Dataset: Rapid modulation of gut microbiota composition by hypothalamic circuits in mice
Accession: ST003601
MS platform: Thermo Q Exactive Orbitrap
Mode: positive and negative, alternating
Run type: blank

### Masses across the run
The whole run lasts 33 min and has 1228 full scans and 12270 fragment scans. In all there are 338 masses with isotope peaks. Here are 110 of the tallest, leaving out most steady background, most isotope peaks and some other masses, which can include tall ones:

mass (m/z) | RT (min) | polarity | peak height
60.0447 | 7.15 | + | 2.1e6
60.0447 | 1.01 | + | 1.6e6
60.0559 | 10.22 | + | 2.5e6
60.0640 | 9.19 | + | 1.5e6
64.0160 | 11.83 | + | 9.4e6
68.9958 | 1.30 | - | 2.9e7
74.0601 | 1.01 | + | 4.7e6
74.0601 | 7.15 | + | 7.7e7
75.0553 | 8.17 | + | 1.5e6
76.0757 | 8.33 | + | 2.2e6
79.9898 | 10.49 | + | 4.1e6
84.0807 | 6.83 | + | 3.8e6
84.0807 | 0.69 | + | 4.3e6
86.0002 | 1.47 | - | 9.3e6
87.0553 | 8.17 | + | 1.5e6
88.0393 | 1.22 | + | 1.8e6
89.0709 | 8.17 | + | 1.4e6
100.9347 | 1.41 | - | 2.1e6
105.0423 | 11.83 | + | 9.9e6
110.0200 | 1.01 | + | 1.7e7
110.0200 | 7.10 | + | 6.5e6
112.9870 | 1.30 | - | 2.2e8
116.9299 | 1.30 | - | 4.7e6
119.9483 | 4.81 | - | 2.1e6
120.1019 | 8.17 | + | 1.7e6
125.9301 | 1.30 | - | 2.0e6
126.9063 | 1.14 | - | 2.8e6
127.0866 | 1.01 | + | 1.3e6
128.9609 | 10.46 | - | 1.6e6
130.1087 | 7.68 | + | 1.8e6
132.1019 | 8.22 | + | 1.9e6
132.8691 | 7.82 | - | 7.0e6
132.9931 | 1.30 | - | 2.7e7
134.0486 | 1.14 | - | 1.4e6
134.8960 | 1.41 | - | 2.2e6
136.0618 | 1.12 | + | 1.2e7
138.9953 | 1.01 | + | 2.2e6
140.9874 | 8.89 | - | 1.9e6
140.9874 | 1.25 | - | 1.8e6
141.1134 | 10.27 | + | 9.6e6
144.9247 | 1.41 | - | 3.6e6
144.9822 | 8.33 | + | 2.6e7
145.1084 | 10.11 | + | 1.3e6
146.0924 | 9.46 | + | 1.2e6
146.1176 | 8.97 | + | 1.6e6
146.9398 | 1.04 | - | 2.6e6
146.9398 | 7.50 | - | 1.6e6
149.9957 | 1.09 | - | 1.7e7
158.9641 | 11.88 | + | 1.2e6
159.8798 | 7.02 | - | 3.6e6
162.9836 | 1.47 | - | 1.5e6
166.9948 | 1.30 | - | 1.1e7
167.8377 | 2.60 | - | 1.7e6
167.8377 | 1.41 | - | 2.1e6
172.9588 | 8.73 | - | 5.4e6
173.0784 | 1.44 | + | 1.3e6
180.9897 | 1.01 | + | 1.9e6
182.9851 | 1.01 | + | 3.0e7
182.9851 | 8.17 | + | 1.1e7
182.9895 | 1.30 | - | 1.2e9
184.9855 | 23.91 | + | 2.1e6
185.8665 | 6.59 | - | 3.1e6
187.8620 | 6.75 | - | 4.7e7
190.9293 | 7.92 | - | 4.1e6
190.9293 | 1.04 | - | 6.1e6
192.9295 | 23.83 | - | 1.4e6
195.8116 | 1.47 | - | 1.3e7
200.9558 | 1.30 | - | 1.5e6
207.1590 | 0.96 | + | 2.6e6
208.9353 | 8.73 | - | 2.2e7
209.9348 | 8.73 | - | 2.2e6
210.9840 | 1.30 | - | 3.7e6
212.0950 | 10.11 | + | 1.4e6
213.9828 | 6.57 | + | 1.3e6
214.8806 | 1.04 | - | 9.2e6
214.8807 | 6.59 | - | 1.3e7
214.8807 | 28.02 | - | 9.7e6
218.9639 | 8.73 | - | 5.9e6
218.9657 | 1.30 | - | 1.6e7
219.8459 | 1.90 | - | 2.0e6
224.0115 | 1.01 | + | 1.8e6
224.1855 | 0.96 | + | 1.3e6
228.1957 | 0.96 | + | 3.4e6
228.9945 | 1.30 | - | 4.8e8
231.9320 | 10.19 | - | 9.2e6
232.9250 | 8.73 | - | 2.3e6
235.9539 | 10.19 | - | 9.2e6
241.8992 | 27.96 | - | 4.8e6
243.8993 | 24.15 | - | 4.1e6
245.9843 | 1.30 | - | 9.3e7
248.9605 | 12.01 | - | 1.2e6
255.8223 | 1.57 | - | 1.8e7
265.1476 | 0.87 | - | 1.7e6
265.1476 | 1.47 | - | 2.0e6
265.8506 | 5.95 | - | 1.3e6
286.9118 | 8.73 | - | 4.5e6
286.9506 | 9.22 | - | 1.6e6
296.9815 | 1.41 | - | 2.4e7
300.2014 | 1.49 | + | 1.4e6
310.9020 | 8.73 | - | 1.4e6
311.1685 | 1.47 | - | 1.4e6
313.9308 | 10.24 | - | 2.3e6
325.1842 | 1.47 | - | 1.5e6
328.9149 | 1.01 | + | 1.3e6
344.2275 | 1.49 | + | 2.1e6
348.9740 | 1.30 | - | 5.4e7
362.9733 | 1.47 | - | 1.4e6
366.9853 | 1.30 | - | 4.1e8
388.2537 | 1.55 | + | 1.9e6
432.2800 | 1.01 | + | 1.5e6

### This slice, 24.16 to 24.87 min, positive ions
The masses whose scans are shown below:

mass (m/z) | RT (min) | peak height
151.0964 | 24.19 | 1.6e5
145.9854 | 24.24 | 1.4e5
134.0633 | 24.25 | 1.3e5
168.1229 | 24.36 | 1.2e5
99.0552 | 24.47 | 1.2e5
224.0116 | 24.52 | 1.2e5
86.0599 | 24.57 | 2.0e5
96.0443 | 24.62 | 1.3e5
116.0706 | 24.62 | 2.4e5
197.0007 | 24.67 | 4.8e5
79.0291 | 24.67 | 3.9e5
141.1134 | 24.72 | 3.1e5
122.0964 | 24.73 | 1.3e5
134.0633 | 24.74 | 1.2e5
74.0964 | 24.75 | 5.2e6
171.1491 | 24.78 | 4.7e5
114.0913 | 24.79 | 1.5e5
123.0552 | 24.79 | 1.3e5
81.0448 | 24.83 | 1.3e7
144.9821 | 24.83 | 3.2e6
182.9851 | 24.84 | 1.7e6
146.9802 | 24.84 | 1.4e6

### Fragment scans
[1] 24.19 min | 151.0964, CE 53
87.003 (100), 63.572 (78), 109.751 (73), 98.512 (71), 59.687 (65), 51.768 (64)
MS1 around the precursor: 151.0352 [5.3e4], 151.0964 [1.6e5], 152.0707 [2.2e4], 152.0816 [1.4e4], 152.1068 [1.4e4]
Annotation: Composition C6H15O4+; not identified further. A better scan would help confirm this. Some main peaks are unassigned, so the spectrum may be mixed.

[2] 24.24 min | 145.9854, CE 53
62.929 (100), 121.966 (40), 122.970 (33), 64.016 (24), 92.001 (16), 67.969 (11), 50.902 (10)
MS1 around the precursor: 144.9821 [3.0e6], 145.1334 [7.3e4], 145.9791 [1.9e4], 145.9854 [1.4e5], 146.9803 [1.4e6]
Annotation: Reads as inorganic or metal-containing ion.

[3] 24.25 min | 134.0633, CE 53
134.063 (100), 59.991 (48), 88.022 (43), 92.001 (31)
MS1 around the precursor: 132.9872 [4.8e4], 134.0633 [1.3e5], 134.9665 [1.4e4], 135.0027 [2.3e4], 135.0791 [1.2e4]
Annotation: C5H12NOS+; most likely C5H11NOS as [M+H]+. No structure assigned.
Assigned peaks:
  59.991: CH2NS+ (C4H10O lost)
  88.022: C3H6NS+ (C2H6O lost)
  134.063: C5H12NOS+ (precursor)

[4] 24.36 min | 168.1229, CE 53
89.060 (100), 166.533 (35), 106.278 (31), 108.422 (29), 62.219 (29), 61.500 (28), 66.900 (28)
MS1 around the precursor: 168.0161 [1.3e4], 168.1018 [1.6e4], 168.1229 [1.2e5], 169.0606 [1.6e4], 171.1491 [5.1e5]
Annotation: Composition C6H18NO4+; not identified further. A better scan would help confirm this. Some main peaks are unassigned, so the spectrum may be mixed.

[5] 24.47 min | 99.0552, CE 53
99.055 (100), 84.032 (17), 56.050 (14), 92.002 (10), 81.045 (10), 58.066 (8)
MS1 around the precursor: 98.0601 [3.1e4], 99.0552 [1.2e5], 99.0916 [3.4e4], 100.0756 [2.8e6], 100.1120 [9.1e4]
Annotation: C4H7N2O+; most likely C4H6N2O as [M+H]+. No structure assigned.
Assigned peaks:
  56.050: C3H6N+ (HNCO lost)
  81.045: C4H5N2+ (H2O lost)
  99.055: C4H7N2O+ (precursor)

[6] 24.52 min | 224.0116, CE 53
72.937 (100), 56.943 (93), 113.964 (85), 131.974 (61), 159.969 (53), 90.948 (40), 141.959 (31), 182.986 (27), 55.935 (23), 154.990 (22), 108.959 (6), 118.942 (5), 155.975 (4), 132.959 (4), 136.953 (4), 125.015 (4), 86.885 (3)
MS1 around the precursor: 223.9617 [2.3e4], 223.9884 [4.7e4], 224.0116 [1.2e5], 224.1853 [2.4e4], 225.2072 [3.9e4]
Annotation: Reads as inorganic or metal-containing ion.

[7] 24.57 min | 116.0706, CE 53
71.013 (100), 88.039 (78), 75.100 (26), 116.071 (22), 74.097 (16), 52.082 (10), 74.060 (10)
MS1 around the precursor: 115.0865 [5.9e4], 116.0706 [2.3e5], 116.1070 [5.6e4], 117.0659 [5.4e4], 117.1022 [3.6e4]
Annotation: C5H10NO2+; most likely C5H9NO2 as [M+H]+. No structure assigned.
Assigned peaks:
  71.013: C3H3O2+ (C2H7N lost)
  74.060: C3H8NO+ (C2H2O lost)
  88.039: C3H6NO2+ (C2H4 lost)
  116.071: C5H10NO2+ (precursor)
Ranked candidates for C5H9NO2 [M+H]+:
  3-ethoxyprop-2-enamide, CCOC=CC(N)=O, p=11%
  something else, p=89%

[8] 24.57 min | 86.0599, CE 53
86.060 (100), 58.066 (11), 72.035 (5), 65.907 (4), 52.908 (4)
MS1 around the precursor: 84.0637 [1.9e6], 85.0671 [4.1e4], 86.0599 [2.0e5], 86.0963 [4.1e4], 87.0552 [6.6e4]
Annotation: Best ion formula, uncertain: C4H8NO+.

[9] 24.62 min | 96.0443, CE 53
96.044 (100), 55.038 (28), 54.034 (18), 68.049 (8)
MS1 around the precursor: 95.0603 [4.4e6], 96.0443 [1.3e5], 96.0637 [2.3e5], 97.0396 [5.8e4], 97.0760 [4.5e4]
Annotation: Composition C5H6NO+; not identified further. The spectrum may be mixed.

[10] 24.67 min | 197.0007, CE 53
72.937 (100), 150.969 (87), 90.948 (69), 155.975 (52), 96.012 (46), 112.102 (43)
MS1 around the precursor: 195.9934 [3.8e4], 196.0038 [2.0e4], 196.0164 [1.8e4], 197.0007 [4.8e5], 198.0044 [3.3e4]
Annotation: Reads as inorganic or metal-containing ion.

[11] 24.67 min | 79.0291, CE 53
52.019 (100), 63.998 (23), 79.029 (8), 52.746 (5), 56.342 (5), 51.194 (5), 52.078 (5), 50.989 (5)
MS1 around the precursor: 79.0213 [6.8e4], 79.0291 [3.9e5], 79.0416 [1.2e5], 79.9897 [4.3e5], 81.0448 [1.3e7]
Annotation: C4H3N2+; most likely C4H2N2 as [M+H]+. No structure assigned.
Assigned peaks:
  52.019: C3H2N+ (HCN lost)
  79.029: C4H3N2+ (precursor)

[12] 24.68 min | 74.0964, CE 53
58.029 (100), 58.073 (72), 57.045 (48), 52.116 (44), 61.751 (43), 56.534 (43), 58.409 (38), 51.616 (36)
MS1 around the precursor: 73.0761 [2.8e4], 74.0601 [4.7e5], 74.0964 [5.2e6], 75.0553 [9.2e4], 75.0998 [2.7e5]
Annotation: Best ion formula, uncertain: C4H12N+. Some main peaks are unassigned, so the spectrum may be mixed.

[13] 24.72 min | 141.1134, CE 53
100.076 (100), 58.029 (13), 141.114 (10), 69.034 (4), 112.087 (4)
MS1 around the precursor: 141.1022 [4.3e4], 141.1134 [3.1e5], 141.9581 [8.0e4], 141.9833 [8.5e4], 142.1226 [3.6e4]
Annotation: Best ion formula, uncertain: C6H13N4+.

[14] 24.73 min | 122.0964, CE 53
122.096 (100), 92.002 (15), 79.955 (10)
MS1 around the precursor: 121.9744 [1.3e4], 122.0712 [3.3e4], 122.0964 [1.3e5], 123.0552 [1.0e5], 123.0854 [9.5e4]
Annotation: Best ion formula, uncertain: C8H12N+. A better scan would help confirm this.

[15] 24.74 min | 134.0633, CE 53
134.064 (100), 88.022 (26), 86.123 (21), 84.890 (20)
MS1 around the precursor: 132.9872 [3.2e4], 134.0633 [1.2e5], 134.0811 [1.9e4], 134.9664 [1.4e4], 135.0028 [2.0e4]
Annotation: Best ion formula, uncertain: C5H12NOS+.

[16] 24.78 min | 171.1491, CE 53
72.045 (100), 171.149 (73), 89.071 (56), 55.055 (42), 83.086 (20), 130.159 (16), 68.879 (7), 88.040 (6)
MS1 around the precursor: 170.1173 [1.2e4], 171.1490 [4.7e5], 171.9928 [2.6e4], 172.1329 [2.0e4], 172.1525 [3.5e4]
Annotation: [M+H]+ of C9H18N2O; best candidate, uncertain: 3-Cyclohexyl-1,1-dimethylurea, CN(C)C(=O)NC1CCCCC1.
Assigned peaks:
  55.055: C4H7+
  72.045: C3H6NO+ (C6H13N lost)
  83.086: C6H11+ (C3H8N2O lost)
  89.071: C3H9N2O+ (C6H10 lost)
  171.149: C9H19N2O+ (precursor)
Ranked candidates for C9H18N2O [M+H]+:
  3-Cyclohexyl-1,1-dimethylurea, CN(C)C(=O)NC1CCCCC1, p=58%
  N,N,4,4,6-pentamethyl-5,6-dihydro-1,3-oxazin-2-amine, CC1CC(C)(C)N=C(N(C)C)O1, p=10%
  something else, p=32%

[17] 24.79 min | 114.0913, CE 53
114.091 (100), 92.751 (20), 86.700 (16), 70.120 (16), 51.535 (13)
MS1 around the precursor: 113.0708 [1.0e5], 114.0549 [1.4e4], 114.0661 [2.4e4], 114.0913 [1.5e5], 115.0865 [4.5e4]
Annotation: Best ion formula, uncertain: C6H12NO+. A better scan would help confirm this.

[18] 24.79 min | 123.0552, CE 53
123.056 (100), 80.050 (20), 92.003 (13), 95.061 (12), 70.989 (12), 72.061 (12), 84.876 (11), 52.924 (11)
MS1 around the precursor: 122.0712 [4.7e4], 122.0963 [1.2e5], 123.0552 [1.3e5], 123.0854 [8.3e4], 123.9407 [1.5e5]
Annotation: Best ion formula, uncertain: C6H7N2O+.

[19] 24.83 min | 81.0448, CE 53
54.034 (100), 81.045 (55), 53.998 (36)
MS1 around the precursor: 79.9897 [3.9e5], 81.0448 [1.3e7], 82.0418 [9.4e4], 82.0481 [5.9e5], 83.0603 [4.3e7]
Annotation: C4H5N2+; most likely C4H4N2 as [M+H]+. No structure assigned.
Assigned peaks:
  54.034: C3H4N+ (HCN lost)
  81.045: C4H5N2+ (precursor)
Ranked candidates for C4H4N2 [M+H]+:
  Pyrimidine, c1cncnc1, p=30%
  Pyrazine, c1cnccn1, p=17%
  Pyridazine, c1ccnnc1, p=8%
  something else, p=45%

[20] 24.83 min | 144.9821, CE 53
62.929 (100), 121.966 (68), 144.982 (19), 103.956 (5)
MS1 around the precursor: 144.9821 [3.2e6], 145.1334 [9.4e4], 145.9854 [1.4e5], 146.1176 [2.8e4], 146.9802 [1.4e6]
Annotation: Reads as inorganic or metal-containing ion.

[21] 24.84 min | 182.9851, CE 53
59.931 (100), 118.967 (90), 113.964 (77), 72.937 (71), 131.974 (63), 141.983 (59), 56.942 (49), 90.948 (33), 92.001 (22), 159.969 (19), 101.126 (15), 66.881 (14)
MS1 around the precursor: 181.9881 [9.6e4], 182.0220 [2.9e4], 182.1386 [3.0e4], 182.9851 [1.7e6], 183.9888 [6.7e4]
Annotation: Reads as inorganic or metal-containing ion.

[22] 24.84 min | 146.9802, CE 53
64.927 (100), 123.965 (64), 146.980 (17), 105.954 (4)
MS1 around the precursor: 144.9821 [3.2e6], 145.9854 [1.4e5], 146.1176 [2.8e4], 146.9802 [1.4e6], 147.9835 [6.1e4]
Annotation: Reads as inorganic or metal-containing ion.

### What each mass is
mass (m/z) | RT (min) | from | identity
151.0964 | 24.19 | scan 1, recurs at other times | probably C6H15O4+ (the spectrum may be mixed) (perhaps background, or a peak's tail)
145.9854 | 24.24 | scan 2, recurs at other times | probably an inorganic or metal-containing ion (perhaps background, or a peak's tail)
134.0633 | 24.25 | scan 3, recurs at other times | probably C5H11NOS [M+H]+ (perhaps background, or a peak's tail)
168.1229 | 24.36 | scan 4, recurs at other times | probably C6H18NO4+ (the spectrum may be mixed) (perhaps background, or a peak's tail)
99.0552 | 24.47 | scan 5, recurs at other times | probably C4H6N2O [M+H]+ (perhaps background, or a peak's tail)
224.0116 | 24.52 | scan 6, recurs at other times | probably an inorganic or metal-containing ion (perhaps background, or a peak's tail)
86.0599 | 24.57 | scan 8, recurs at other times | tentatively C4H8NO+ (perhaps background, or a peak's tail)
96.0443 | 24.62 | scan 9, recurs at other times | probably C5H6NO+ (the spectrum may be mixed) (perhaps background, or a peak's tail)
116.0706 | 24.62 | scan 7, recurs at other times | probably C5H9NO2 [M+H]+ (perhaps background, or a peak's tail)
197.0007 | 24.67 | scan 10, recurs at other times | probably an inorganic or metal-containing ion (perhaps background, or a peak's tail)
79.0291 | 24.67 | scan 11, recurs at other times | probably C4H2N2 [M+H]+ (perhaps background, or a peak's tail)
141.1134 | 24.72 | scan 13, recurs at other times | tentatively C6H13N4+ (perhaps background, or a peak's tail)
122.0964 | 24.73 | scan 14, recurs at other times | tentatively C8H12N+ (perhaps background, or a peak's tail)
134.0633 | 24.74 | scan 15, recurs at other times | tentatively C5H12NOS+ (perhaps background, or a peak's tail)
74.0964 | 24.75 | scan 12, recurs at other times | tentatively C4H12N+ (the spectrum may be mixed) (perhaps background, or a peak's tail)
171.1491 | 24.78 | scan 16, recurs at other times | tentatively 3-Cyclohexyl-1,1-dimethylurea, C9H18N2O [M+H]+ (perhaps background, or a peak's tail)
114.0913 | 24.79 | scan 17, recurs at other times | tentatively C6H12NO+ (perhaps background, or a peak's tail)
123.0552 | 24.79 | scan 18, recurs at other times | tentatively C6H7N2O+ (perhaps background, or a peak's tail)
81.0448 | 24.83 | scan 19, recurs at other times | probably C4H4N2 [M+H]+ (perhaps background, or a peak's tail)
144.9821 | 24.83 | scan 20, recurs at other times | probably an inorganic or metal-containing ion (perhaps background, or a peak's tail)
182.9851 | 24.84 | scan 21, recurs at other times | probably an inorganic or metal-containing ion (perhaps background, or a peak's tail)
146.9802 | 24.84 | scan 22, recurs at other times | probably an inorganic or metal-containing ion (perhaps background, or a peak's tail)